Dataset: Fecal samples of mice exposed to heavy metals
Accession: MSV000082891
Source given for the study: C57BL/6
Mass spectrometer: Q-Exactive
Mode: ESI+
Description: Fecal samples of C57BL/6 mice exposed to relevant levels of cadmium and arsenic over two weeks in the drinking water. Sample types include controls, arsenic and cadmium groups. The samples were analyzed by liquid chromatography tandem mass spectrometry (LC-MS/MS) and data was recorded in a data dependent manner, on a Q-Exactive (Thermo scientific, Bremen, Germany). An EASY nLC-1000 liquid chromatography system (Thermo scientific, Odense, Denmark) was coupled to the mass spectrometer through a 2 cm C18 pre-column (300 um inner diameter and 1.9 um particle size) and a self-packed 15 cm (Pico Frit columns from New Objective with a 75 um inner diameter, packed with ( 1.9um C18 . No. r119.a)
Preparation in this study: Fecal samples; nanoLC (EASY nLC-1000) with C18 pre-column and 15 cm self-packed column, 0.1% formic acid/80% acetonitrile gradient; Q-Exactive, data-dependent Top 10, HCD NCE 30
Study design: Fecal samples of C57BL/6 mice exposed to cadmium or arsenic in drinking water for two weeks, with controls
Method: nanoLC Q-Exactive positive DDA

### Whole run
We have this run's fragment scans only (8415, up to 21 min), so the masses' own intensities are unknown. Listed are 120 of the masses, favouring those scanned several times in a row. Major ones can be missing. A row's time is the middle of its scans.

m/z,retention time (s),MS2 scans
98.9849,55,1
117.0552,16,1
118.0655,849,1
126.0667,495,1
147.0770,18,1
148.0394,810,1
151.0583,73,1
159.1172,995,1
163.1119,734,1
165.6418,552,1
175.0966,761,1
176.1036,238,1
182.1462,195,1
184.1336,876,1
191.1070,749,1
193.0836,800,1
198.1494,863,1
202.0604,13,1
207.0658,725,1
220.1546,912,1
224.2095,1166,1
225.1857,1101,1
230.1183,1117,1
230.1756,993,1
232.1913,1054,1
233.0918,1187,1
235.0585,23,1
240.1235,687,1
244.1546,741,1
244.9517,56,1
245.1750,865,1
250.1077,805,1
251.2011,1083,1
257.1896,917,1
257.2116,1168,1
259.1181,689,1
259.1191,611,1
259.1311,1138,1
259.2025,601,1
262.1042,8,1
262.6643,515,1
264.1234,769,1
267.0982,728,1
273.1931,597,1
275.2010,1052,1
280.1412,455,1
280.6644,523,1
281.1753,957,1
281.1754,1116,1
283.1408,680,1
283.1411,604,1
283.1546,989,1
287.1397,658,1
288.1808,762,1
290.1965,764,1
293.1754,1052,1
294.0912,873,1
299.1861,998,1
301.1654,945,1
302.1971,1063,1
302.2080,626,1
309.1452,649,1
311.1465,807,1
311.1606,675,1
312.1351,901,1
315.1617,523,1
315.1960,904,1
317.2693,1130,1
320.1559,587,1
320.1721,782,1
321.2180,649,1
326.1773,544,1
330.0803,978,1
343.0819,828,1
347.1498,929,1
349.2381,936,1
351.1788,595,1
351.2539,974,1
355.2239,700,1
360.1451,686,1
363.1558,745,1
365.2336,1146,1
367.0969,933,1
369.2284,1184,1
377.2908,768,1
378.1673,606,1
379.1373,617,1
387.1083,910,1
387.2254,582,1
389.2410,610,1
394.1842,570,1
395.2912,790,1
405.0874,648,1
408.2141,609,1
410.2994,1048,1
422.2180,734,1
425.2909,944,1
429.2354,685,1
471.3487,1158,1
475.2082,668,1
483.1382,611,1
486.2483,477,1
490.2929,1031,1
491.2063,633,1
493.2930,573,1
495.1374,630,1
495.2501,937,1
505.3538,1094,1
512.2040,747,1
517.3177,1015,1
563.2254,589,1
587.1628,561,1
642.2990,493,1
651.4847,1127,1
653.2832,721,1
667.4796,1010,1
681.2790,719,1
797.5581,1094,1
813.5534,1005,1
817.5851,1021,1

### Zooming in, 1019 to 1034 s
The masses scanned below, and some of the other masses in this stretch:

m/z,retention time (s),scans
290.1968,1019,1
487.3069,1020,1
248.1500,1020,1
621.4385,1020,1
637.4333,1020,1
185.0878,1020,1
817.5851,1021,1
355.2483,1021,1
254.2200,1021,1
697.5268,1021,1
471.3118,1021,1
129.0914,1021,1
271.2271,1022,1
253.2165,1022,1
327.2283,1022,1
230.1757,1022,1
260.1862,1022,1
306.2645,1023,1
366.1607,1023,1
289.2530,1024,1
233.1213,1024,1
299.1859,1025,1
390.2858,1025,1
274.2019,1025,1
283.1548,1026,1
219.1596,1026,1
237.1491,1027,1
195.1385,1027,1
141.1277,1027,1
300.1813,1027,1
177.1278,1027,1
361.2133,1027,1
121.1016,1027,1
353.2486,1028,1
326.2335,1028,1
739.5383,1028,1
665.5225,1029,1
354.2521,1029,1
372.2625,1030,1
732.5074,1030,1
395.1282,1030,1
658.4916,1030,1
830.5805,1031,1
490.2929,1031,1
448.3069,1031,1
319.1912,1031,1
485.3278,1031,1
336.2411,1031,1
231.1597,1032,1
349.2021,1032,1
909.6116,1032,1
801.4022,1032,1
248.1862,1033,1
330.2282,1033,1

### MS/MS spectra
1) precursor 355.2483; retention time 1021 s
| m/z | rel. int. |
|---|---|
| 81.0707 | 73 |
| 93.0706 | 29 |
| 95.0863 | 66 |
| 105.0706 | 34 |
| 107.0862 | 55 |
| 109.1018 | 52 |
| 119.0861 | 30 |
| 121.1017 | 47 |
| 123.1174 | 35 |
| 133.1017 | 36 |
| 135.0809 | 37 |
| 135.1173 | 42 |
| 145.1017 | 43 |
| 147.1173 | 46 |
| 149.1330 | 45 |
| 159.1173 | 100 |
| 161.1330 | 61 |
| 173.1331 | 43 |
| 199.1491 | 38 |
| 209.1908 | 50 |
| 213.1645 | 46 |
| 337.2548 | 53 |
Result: Ion formula C20H35O5+; adduct and structure open. This ion alone may not settle the call.
Assigned peaks:
  81.0707 C6H9+
  93.0706 C7H9+
  95.0863 C7H11+
  105.0706 C8H9+
  107.0862 C8H11+
  109.1018 C8H13+
  119.0861 C9H11+
  121.1017 C9H13+
  123.1174 C9H15+
  133.1017 C10H13+
  135.0809 C9H11O+
  135.1173 C10H15+
  145.1017 C11H13+
  147.1173 C11H15+
  149.1330 C11H17+
  159.1173 C12H15+
  161.1330 C12H17+
  173.1331 C13H17+
  209.1908 C14H25O+

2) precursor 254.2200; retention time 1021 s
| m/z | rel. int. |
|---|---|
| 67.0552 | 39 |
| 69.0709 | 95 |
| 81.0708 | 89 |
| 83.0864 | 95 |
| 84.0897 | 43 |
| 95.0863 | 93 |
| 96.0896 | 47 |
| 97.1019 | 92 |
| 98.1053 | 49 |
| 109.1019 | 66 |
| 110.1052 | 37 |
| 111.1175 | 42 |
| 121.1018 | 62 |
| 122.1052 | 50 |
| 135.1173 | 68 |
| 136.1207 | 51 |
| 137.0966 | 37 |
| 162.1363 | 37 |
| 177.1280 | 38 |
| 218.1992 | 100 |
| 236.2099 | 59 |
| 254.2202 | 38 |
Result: Ion formula C16H29O2+; adduct and structure open. What was isolated is the M+1 isotope of that ion.

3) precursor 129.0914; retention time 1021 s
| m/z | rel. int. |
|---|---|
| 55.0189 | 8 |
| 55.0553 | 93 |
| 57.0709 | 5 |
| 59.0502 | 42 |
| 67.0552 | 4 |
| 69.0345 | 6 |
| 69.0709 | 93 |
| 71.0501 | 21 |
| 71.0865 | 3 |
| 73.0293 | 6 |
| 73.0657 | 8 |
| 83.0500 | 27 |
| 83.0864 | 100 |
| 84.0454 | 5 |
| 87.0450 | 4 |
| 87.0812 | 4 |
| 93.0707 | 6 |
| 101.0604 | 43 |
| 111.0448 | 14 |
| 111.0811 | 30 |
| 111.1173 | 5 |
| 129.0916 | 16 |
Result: Ion C7H13O2+, likely [M+H]+ of C7H12O2; structure open.
Assigned peaks:
  55.0189 C3H3O+ loss of C4H10O
  55.0553 C4H7+ loss of C3H6O2
  57.0709 C4H9+ loss of C3H4O2
  59.0502 C3H7O+ loss of C4H6O
  69.0345 C4H5O+ loss of C3H8O
  69.0709 C5H9+ loss of C2H4O2
  71.0501 C4H7O+ loss of C3H6O
  73.0293 C3H5O2+ loss of C4H8
  73.0657 C4H9O+ loss of C3H4O
  83.0500 C5H7O+ loss of C2H6O
  83.0864 C6H11+ loss of CH2O2
  87.0812 C5H11O+ loss of C2H2O
  93.0707 C7H9+ loss of 2 H2O
  101.0604 C5H9O2+ loss of C2H4
  111.0811 C7H11O+ loss of H2O
  129.0916 C7H13O2+ precursor

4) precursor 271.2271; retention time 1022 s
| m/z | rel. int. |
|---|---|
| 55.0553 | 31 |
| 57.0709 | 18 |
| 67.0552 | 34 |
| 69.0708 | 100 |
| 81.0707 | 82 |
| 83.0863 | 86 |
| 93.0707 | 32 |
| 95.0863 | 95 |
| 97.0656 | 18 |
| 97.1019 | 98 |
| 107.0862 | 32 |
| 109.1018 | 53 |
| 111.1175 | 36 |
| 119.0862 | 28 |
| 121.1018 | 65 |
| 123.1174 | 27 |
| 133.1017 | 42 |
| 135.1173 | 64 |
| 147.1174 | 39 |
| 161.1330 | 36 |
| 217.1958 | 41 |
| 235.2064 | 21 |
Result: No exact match. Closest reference: FA 16:1 ([M+H]+ 255.2319), shifted by +15.9949 (+O). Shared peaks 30, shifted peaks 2. Formula C16H30O3, [M+H]+. Reads as an extra oxygen (hydroxylated or oxidized form). Treat the relationship as a lead only.
Assigned peaks:
  55.0553 C4H7+
  57.0709 C4H9+
  67.0552 C5H7+
  69.0708 C5H9+
  81.0707 C6H9+
  83.0863 C6H11+
  93.0707 C7H9+
  95.0863 C7H11+
  97.0656 C6H9O+
  97.1019 C7H13+
  107.0862 C8H11+
  109.1018 C8H13+
  111.1175 C8H15+
  121.1018 C9H13+
  123.1174 C9H15+
  135.1173 C10H15+

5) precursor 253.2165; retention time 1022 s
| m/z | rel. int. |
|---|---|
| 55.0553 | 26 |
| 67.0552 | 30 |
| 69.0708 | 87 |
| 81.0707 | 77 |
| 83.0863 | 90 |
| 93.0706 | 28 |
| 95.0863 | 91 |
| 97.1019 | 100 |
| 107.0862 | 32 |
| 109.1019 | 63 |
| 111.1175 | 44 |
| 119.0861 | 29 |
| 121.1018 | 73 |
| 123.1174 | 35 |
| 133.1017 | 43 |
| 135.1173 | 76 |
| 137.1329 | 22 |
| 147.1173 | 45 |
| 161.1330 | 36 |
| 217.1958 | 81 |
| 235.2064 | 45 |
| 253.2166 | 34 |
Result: Comes out with scan 4, and together they fit one molecule, C16H30O3, as [M+H]+ there and [M+H-H2O]+ here. That would make the ion C16H29O2+.
Assigned peaks:
  55.0553 C4H7+
  67.0552 C5H7+
  69.0708 C5H9+
  81.0707 C6H9+
  83.0863 C6H11+
  93.0706 C7H9+
  95.0863 C7H11+
  97.1019 C7H13+
  107.0862 C8H11+
  109.1019 C8H13+
  111.1175 C8H15+
  119.0861 C9H11+
  121.1018 C9H13+
  123.1174 C9H15+
  133.1017 C10H13+
  135.1173 C10H15+
  137.1329 C10H17+
  217.1958 C16H25+ loss of 2 H2O
  235.2064 C16H27O+ loss of H2O
  253.2166 C16H29O2+ precursor

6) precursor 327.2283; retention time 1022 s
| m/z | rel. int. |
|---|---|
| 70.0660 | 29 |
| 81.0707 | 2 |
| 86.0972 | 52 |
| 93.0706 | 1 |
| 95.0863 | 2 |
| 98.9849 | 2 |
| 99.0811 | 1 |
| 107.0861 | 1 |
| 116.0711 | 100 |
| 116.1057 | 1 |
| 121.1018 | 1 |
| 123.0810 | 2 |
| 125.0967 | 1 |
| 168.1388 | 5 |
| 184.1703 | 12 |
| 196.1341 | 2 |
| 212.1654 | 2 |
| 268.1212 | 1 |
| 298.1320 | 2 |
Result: Ion formula C17H31N2O4+; adduct and structure open. Class: Carboxylic acids and derivatives.
Assigned peaks:
  70.0660 C4H8N+
  86.0972 C5H12N+
  116.0711 C5H10NO2+
  168.1388 C10H18NO+
  184.1703 C11H22NO+

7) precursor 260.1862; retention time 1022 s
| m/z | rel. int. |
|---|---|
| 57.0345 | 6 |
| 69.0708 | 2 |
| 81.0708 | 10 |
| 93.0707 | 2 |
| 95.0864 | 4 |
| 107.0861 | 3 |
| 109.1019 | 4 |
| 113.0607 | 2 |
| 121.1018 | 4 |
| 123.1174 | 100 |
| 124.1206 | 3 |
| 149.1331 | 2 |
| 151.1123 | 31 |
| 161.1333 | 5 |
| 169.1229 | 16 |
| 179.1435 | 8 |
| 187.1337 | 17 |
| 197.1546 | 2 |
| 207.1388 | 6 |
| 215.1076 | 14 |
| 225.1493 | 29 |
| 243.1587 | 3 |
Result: Ion formula C13H26NO4+; adduct and structure open.
Assigned peaks:
  57.0345 C3H5O+
  81.0708 C6H9+
  121.1018 C9H13+
  123.1174 C9H15+
  151.1123 C10H15O+
  161.1333 C12H17+
  169.1229 C10H17O2+ loss of C3H9NO2
  179.1435 C12H19O+
  187.1337 C10H19O3+ loss of C3H7NO
  207.1388 C13H19O2+ loss of 2 H2O + NH3
  225.1493 C13H21O3+ loss of H2O + NH3

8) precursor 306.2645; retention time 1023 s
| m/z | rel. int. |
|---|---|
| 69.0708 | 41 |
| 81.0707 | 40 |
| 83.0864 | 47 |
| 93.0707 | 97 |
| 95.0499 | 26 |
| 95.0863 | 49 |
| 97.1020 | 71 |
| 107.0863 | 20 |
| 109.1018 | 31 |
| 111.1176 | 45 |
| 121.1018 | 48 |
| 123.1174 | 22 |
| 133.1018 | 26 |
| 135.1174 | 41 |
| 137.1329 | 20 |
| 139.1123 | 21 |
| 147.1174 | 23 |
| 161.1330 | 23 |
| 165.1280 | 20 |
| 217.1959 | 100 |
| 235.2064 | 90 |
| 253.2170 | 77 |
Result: [M+NH4]+ of C16H32O4; a weak lead is 8,16-dihydroxyhexadecanoic acid, O=C(O)CCCCCCC(O)CCCCCCCCO or something close to it. Class: Fatty Acyls.
Assigned peaks:
  69.0708 C5H9+
  81.0707 C6H9+
  83.0864 C6H11+
  93.0707 C7H9+
  95.0499 C6H7O+
  95.0863 C7H11+
  97.1020 C7H13+
  107.0863 C8H11+
  109.1018 C8H13+
  111.1176 C8H15+
  121.1018 C9H13+
  123.1174 C9H15+
  133.1018 C10H13+
  135.1174 C10H15+
  137.1329 C10H17+
  139.1123 C9H15O+
  147.1174 C11H15+
  161.1330 C12H17+
  165.1280 C11H17O+
  217.1959 C16H25+
  235.2064 C16H27O+
  253.2170 C16H29O2+ loss of 2 H2O + NH3

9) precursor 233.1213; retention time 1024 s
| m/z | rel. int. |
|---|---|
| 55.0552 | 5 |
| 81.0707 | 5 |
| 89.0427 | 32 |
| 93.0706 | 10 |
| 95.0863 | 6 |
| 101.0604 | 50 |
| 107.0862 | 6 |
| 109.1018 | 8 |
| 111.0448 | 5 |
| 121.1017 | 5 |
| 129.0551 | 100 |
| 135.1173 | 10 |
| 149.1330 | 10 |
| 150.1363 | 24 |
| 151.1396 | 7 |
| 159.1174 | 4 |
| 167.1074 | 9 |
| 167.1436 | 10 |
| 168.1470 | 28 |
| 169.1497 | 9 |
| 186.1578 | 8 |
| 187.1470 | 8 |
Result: By mass alone: 129.0551 C6H9O3+, 109.1018 C8H13+, 101.0604 C5H9O2+, 95.0863 C7H11+, 81.0707 C6H9+. Ranked ion formulas (unconfirmed): C11H21O3S+ 0.47.

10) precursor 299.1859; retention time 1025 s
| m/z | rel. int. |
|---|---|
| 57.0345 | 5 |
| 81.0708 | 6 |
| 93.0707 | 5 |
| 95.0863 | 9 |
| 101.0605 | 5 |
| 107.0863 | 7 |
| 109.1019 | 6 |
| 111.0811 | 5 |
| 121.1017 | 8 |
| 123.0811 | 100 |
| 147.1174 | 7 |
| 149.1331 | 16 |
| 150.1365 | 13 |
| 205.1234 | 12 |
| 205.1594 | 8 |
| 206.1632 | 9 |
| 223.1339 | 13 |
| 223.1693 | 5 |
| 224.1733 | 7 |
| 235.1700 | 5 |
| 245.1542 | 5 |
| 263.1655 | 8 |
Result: Ion C16H27O5+, likely [M+H]+ of C16H26O5; structure open.
Candidates for C16H26O5 [M+H]+, with the chance of each:
  CC1CCC2(C)C(C)C(O)OC3OC4(C)CCC1C32OO4 0.19
  CC1CCC2C(C)C(O)OC3OC4(C)CCC1C32COO4 0.06
  CC1CCC2C(C)C(O)OC3OC4(C)CCCC1C32OO4 0.06
  COC1OC(OC(C)=O)C23OCCC2C(C)CCC3C1C 0.03
  CC1CCC2C(C)C(CO)OC3OC4(C)CCC1C32OO4 0.03
  none of these 0.63
Assigned peaks:
  57.0345 C3H5O+
  81.0708 C6H9+
  93.0707 C7H9+
  95.0863 C7H11+
  101.0605 C5H9O2+
  107.0863 C8H11+
  109.1019 C8H13+
  111.0811 C7H11O+
  121.1017 C9H13+
  123.0811 C8H11O+
  147.1174 C11H15+
  149.1331 C11H17+
  205.1234 C13H17O2+
  205.1594 C14H21O+ loss of C2H6O4
  223.1339 C13H19O3+ loss of C3H8O2
  235.1700 C15H23O2+ loss of CH2O2 + H2O
  245.1542 C16H21O2+ loss of 3 H2O
  263.1655 C16H23O3+ loss of 2 H2O

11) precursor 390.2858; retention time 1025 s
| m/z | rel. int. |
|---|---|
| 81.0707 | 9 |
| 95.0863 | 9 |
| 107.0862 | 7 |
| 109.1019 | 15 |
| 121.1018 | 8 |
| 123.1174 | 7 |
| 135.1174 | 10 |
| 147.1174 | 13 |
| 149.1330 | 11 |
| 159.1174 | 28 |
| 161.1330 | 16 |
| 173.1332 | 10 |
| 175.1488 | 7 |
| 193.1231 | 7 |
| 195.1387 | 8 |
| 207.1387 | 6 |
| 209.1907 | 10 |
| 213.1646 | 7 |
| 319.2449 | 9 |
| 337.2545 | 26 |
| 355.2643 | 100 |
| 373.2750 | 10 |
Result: Ion formula probably C20H40NO6+. This spectrum alone may not be enough to confirm it. Some main peaks are unassigned, so the spectrum may be mixed.

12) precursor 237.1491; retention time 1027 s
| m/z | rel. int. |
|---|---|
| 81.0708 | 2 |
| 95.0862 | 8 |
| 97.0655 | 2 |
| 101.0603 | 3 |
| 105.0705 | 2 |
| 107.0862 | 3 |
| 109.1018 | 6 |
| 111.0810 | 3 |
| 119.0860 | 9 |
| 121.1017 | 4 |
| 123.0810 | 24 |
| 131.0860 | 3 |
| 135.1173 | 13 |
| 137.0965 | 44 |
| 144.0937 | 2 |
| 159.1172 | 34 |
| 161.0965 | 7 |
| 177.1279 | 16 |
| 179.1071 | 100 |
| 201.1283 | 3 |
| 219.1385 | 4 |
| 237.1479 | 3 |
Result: Ion formula C14H21O3+; adduct and structure open.
Assigned peaks:
  95.0862 C7H11+
  109.1018 C8H13+
  119.0860 C9H11+
  123.0810 C8H11O+
  135.1173 C10H15+
  137.0965 C9H13O+
  159.1172 C12H15+ loss of C2H6O3
  161.0965 C11H13O+ loss of C3H8O2
  177.1279 C12H17O+ loss of C2H4O2
  179.1071 C11H15O2+ loss of C3H6O
  237.1479 C14H21O3+ precursor

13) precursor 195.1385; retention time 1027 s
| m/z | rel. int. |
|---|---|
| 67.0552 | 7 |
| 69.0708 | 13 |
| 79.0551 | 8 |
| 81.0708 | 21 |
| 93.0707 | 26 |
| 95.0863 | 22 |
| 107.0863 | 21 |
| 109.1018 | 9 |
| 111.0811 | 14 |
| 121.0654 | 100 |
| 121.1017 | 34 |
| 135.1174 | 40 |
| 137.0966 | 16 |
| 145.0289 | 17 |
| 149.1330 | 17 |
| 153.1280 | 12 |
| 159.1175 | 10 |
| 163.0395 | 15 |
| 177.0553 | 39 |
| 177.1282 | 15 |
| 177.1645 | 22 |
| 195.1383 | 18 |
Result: Ion formula C12H19O2+; adduct and structure open.
Assigned peaks:
  67.0552 C5H7+
  69.0708 C5H9+
  79.0551 C6H7+
  81.0708 C6H9+
  93.0707 C7H9+
  95.0863 C7H11+
  107.0863 C8H11+ loss of C4H8O2
  109.1018 C8H13+ loss of C4H6O2
  111.0811 C7H11O+ loss of C5H8O
  121.0654 C8H9O+ loss of C4H10O
  121.1017 C9H13+ loss of C3H6O2
  135.1174 C10H15+ loss of C2H4O2
  137.0966 C9H13O+ loss of C3H6O
  149.1330 C11H17+ loss of CH2O2
  153.1280 C10H17O+ loss of C2H2O
  159.1175 C12H15+ loss of 2 H2O
  177.1282 C12H17O+ loss of H2O
  195.1383 C12H19O2+ precursor

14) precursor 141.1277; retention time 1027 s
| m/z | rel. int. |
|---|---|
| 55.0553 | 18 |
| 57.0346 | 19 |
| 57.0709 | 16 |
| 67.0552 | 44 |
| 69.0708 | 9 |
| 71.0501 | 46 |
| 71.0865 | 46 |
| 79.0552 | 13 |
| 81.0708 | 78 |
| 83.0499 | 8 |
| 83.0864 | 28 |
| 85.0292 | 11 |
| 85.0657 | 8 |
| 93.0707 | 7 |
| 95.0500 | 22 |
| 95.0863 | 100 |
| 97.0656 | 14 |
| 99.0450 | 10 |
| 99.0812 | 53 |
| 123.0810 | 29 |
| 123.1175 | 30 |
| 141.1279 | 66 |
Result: Ion C9H17O+, likely [M+H]+ of C9H16O; structure open.
Assigned peaks:
  55.0553 C4H7+ loss of C5H10O
  57.0346 C3H5O+ loss of C6H12
  57.0709 C4H9+ loss of C5H8O
  67.0552 C5H7+ loss of C4H10O
  69.0708 C5H9+ loss of C4H8O
  71.0501 C4H7O+ loss of C5H10
  71.0865 C5H11+ loss of C4H6O
  79.0552 C6H7+
  81.0708 C6H9+ loss of C3H8O
  83.0499 C5H7O+ loss of C4H10
  83.0864 C6H11+ loss of C3H6O
  85.0657 C5H9O+ loss of C4H8
  93.0707 C7H9+
  95.0863 C7H11+ loss of C2H6O
  97.0656 C6H9O+ loss of C3H8
  99.0812 C6H11O+ loss of C3H6
  123.1175 C9H15+ loss of H2O
  141.1279 C9H17O+ precursor

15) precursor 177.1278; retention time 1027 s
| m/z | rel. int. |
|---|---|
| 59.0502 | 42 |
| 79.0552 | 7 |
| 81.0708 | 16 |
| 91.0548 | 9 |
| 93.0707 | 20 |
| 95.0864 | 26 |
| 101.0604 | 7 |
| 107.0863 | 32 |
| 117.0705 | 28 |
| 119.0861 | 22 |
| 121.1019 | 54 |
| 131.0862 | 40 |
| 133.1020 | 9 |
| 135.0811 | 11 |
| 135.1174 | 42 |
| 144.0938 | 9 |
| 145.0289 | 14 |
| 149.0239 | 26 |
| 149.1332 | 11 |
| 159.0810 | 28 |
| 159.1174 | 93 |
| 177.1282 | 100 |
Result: Ion formula C12H17O+; adduct and structure open.
Assigned peaks:
  59.0502 C3H7O+
  79.0552 C6H7+ loss of C6H10O
  81.0708 C6H9+ loss of C6H8O
  91.0548 C7H7+ loss of C5H10O
  93.0707 C7H9+ loss of C5H8O
  95.0864 C7H11+ loss of C5H6O
  107.0863 C8H11+ loss of C4H6O
  117.0705 C9H9+ loss of C3H8O
  119.0861 C9H11+ loss of C3H6O
  121.1019 C9H13+ loss of C3H4O
  131.0862 C10H11+ loss of C2H6O
  133.1020 C10H13+ loss of C2H4O
  135.0811 C9H11O+ loss of C3H6
  135.1174 C10H15+ loss of C2H2O
  149.1332 C11H17+ loss of CO
  159.1174 C12H15+ loss of H2O
  177.1282 C12H17O+ precursor

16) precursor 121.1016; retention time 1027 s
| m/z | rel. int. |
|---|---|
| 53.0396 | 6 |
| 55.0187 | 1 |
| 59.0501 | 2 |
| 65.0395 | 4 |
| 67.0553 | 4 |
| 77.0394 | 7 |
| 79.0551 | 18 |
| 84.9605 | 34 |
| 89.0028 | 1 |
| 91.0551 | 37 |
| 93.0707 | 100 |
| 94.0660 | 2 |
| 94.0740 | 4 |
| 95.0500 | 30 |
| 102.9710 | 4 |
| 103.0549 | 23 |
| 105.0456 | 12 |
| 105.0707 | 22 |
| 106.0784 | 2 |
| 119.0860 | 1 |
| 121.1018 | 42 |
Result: Ion formula C9H13+; adduct and structure open.
Candidates for C9H14O [M+H-H2O]+, with the chance of each:
  2-methylocta-3,5,7-trien-2-ol, C=CC=CC=CC(C)(C)O 0.06
  nona-3,5,7-trien-2-ol, CC=CC=CC=CC(C)O 0.06
  2,6-dimethylhept-5-en-3-yn-2-ol, CC(C)=CC#CC(C)(C)O 0.04
  none of these 0.84
Assigned peaks:
  53.0396 C4H5+ loss of C5H8
  67.0553 C5H7+ loss of C4H6
  77.0394 C6H5+ loss of C3H8
  79.0551 C6H7+ loss of C3H6
  91.0551 C7H7+ loss of C2H6
  93.0707 C7H9+ loss of C2H4
  105.0707 C8H9+ loss of CH4
  121.1018 C9H13+ precursor

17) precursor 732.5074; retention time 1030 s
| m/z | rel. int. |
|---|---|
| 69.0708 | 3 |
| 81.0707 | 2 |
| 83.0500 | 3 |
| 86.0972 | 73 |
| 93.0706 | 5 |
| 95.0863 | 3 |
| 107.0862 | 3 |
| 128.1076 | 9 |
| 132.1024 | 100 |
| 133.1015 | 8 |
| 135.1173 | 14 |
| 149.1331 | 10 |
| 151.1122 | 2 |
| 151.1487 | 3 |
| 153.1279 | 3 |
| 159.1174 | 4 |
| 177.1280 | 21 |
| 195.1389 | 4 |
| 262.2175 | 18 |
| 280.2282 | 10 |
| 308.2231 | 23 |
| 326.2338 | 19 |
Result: Ranked ion formulas (unconfirmed): C42H70NO9+ 0.68. Top candidate: [M+H]+ of C42H69NO9. If C42H70NO9+: assigned ions: 326.2338 C18H32NO4+, 308.2231 C18H30NO3+, 280.2282 C17H30NO2+, 262.2175 C17H28NO+, 195.1389 C12H19O2+, 177.1280 C12H17O+, 159.1174 C12H15+, 149.1331 C11H17+, 135.1173 C10H15+, 133.1015 C10H13+, 132.1024 C6H14NO2+, 128.1076 C7H14NO+, 93.0706 C7H9+, 86.0972 C5H12N+.

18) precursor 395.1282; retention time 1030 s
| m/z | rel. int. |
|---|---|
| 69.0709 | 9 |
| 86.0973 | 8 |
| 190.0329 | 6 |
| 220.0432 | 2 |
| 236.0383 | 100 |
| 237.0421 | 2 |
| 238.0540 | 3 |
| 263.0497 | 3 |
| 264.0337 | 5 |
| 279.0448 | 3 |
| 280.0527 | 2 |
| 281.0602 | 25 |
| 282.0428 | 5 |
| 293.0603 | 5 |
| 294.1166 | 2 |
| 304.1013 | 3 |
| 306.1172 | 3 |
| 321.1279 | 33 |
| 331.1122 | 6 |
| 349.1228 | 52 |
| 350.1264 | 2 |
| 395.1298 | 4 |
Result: Ion formula probably C18H23N2O6S+. Class: Carboxylic acids and derivatives.
Assigned peaks:
  69.0709 C5H9+
  86.0973 C5H12N+
  190.0329 C10H8NOS+
  236.0383 C11H10NO3S+
  264.0337 C12H10NO4S+
  281.0602 C12H13N2O4S+
  293.0603 C13H13N2O4S+
  321.1279 C16H21N2O3S+ loss of C2H2O3
  331.1122 C17H19N2O3S+ loss of CH2O2 + H2O
  349.1228 C17H21N2O4S+ loss of CH2O2
  395.1298 C18H23N2O6S+ precursor

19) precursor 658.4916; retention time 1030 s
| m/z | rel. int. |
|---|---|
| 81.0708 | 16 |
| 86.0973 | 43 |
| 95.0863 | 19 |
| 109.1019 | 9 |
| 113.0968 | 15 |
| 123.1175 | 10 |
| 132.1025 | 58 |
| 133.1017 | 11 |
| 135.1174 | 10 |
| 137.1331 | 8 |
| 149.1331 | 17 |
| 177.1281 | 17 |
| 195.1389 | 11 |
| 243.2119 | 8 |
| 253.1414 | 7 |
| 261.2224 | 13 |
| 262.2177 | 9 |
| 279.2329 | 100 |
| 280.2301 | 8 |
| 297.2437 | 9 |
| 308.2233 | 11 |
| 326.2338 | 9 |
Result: Ion formula probably C36H68NO9+.
Assigned peaks:
  81.0708 C6H9+
  86.0973 C5H12N+
  95.0863 C7H11+
  109.1019 C8H13+
  113.0968 C7H13O+
  123.1175 C9H15+
  132.1025 C6H14NO2+
  133.1017 C10H13+
  135.1174 C10H15+
  137.1331 C10H17+
  149.1331 C11H17+
  177.1281 C12H17O+
  195.1389 C12H19O2+
  243.2119 C18H27+
  261.2224 C18H29O+
  262.2177 C17H28NO+
  279.2329 C18H31O2+
  297.2437 C18H33O3+
  308.2233 C18H30NO3+
  326.2338 C18H32NO4+

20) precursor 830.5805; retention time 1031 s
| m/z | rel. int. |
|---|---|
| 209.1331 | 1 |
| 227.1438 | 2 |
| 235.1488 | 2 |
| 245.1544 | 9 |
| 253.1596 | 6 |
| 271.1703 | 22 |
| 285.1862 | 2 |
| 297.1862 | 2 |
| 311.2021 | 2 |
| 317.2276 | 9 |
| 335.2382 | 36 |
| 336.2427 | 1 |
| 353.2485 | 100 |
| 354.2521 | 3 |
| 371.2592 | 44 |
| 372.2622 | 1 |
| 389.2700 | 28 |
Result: [2M+NH4]+ of C24H38O5; a weak lead is CC(CCC(=O)O)C1CCC2C3C(=O)C(O)C4CC(O)CCC4(C)C3CCC12C or something close to it. This ion alone may not settle the call.
Assigned peaks:
  245.1544 C16H21O2+
  253.1596 C18H21O+
  271.1703 C18H23O2+
  317.2276 C24H29+
  335.2382 C24H31O+
  353.2485 C24H33O2+
  371.2592 C24H35O3+
  389.2700 C24H37O4+

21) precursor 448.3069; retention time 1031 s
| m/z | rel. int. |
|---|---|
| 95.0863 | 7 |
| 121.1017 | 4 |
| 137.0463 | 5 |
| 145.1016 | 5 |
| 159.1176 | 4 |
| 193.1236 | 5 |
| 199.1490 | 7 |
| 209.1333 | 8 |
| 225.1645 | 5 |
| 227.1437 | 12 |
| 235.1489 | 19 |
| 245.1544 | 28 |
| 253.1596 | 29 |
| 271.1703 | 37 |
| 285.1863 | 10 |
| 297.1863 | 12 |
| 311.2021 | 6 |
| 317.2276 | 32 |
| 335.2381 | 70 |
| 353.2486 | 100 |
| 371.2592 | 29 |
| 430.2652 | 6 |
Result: Ion formula probably C26H42NO5+.
Assigned peaks:
  95.0863 C7H11+
  121.1017 C9H13+
  145.1016 C11H13+
  193.1236 C12H17O2+
  199.1490 C15H19+
  209.1333 C16H17+
  225.1645 C17H21+
  227.1437 C16H19O+
  235.1489 C18H19+
  245.1544 C16H21O2+
  271.1703 C18H23O2+
  285.1863 C19H25O2+
  317.2276 C24H29+
  335.2381 C24H31O+
  353.2486 C24H33O2+
  371.2592 C24H35O3+ loss of C2H7NO2

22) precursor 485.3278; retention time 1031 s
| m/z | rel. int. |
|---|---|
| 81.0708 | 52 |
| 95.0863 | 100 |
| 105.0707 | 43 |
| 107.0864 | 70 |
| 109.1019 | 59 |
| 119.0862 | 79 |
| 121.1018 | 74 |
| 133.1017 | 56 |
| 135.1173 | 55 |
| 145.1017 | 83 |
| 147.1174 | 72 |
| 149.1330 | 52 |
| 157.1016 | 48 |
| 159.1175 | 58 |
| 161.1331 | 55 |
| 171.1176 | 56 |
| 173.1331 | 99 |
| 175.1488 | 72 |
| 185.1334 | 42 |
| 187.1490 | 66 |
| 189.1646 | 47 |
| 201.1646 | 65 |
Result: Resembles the [M+H]+ spectrum of a known compound (C=C(C)C1CCC2(C(=O)O)CCC3(C)C(CCC4C5(C)CCC(=O)C(C)(C)C5C(O)CC43C)C12, m/z 471.3469); the precursor differs by +O -H2. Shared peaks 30, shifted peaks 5. That gives C30H44O5 ([M+H]+). Likely change: CH2 oxidized to a carbonyl. The scaffold is a hypothesis.
Assigned peaks:
  81.0708 C6H9+
  95.0863 C7H11+
  105.0707 C8H9+
  107.0864 C8H11+
  109.1019 C8H13+
  119.0862 C9H11+
  121.1018 C9H13+
  133.1017 C10H13+
  135.1173 C10H15+
  145.1017 C11H13+
  147.1174 C11H15+
  149.1330 C11H17+
  157.1016 C12H13+
  159.1175 C12H15+
  161.1331 C12H17+
  171.1176 C13H15+
  173.1331 C13H17+
  175.1488 C13H19+
  185.1334 C14H17+
  187.1490 C14H19+
  189.1646 C14H21+
  201.1646 C15H21+

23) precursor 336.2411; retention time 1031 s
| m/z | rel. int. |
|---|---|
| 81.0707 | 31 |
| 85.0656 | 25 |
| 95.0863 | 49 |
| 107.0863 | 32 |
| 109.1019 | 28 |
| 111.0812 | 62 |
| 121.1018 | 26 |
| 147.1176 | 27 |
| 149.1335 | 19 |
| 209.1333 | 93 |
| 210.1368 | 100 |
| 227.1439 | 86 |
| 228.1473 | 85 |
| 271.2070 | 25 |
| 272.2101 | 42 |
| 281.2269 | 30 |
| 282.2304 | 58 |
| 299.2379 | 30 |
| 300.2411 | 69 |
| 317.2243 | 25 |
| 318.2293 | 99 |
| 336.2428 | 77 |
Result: By mass alone: 149.1335 C11H17+, 147.1176 C11H15+, 121.1018 C9H13+, 111.0812 C7H11O+, 109.1019 C8H13+, 107.0863 C8H11+, 95.0863 C7H11+, 85.0656 C5H9O+, 81.0707 C6H9+.

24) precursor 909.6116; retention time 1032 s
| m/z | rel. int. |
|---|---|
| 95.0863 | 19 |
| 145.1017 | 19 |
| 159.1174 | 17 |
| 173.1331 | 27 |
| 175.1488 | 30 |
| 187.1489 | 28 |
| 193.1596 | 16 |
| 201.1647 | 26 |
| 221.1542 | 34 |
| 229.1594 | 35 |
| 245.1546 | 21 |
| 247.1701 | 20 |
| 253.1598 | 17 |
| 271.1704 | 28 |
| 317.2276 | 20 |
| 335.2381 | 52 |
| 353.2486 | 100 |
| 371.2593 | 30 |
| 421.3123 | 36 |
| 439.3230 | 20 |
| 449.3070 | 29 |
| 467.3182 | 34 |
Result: By mass alone: 173.1331 C13H17+, 159.1174 C12H15+, 145.1017 C11H13+, 95.0863 C7H11+.

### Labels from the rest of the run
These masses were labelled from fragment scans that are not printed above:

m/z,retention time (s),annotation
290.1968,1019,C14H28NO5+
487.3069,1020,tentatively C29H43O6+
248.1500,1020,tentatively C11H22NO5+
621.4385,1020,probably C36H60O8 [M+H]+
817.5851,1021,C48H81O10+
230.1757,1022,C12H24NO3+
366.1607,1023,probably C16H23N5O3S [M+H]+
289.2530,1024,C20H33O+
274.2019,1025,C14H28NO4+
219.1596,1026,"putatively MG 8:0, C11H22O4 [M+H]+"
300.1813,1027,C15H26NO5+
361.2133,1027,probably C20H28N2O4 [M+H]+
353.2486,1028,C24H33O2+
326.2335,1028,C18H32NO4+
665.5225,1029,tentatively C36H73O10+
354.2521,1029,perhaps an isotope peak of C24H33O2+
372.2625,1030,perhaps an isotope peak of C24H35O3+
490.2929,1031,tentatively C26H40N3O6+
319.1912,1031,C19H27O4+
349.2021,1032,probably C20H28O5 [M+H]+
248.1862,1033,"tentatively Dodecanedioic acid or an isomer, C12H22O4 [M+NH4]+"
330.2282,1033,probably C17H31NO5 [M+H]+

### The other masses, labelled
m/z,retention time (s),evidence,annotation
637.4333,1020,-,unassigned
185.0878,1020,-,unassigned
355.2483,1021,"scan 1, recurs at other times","probably C20H35O5+ (perhaps background, or a peak's tail)"
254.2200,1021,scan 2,perhaps an isotope peak of C16H29O2+
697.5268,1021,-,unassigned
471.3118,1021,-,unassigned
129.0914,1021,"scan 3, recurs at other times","probably C7H12O2 [M+H]+ (perhaps background, or a peak's tail)"
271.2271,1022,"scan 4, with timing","probably [M+H-H2O]+ of the molecule that gives 306.2645 (tentatively 8,16-dihydroxyhexadecanoic acid or an isomer)"
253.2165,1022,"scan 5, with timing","probably [M+H-2H2O]+ of the molecule that gives 306.2645 (tentatively 8,16-dihydroxyhexadecanoic acid or an isomer)"
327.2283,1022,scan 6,C17H31N2O4+
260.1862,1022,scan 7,C13H26NO4+
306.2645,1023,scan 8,"tentatively 8,16-dihydroxyhexadecanoic acid or an isomer, C16H32O4 [M+NH4]+"
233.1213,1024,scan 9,unassigned
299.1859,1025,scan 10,probably C16H26O5 [M+H]+
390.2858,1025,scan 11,tentatively C20H40NO6+ (the spectrum may be mixed)
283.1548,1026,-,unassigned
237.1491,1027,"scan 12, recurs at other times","C14H21O3+ (perhaps background, or a peak's tail)"
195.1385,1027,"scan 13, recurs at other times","C12H19O2+ (perhaps background, or a peak's tail)"
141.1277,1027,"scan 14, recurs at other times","probably C9H16O [M+H]+ (perhaps background, or a peak's tail)"
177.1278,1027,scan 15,C12H17O+
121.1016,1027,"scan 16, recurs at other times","C9H13+ (perhaps background, or a peak's tail)"
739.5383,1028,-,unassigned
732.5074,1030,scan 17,unassigned
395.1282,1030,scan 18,tentatively C18H23N2O6S+
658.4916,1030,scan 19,tentatively C36H68NO9+
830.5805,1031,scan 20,"tentatively CC(CCC(=O)O)C1CCC2C3C(=O)C(O)C4CC(O)CCC4(C)C3CCC12C or an isomer, C24H38O5 [2M+NH4]+"
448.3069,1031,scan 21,tentatively C26H42NO5+
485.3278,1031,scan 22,probably C30H44O5 [M+H]+
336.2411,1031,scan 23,unassigned
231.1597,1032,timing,probably [M+H]+ of the molecule that gives 248.1862 (tentatively Dodecanedioic acid or an isomer)
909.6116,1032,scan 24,unassigned
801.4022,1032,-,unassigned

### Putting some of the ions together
- At 1023 s, 3 masses probably come from one molecule, tentatively 8,16-dihydroxyhexadecanoic acid or an isomer (C16H32O4): 306.2645 [M+NH4]+, 271.2271 [M+H-H2O]+ and 253.2165 [M+H-2H2O]+.
- At 1033 s, 2 masses probably come from one molecule, tentatively Dodecanedioic acid or an isomer (C12H22O4): 248.1862 [M+NH4]+ and 231.1597 [M+H]+.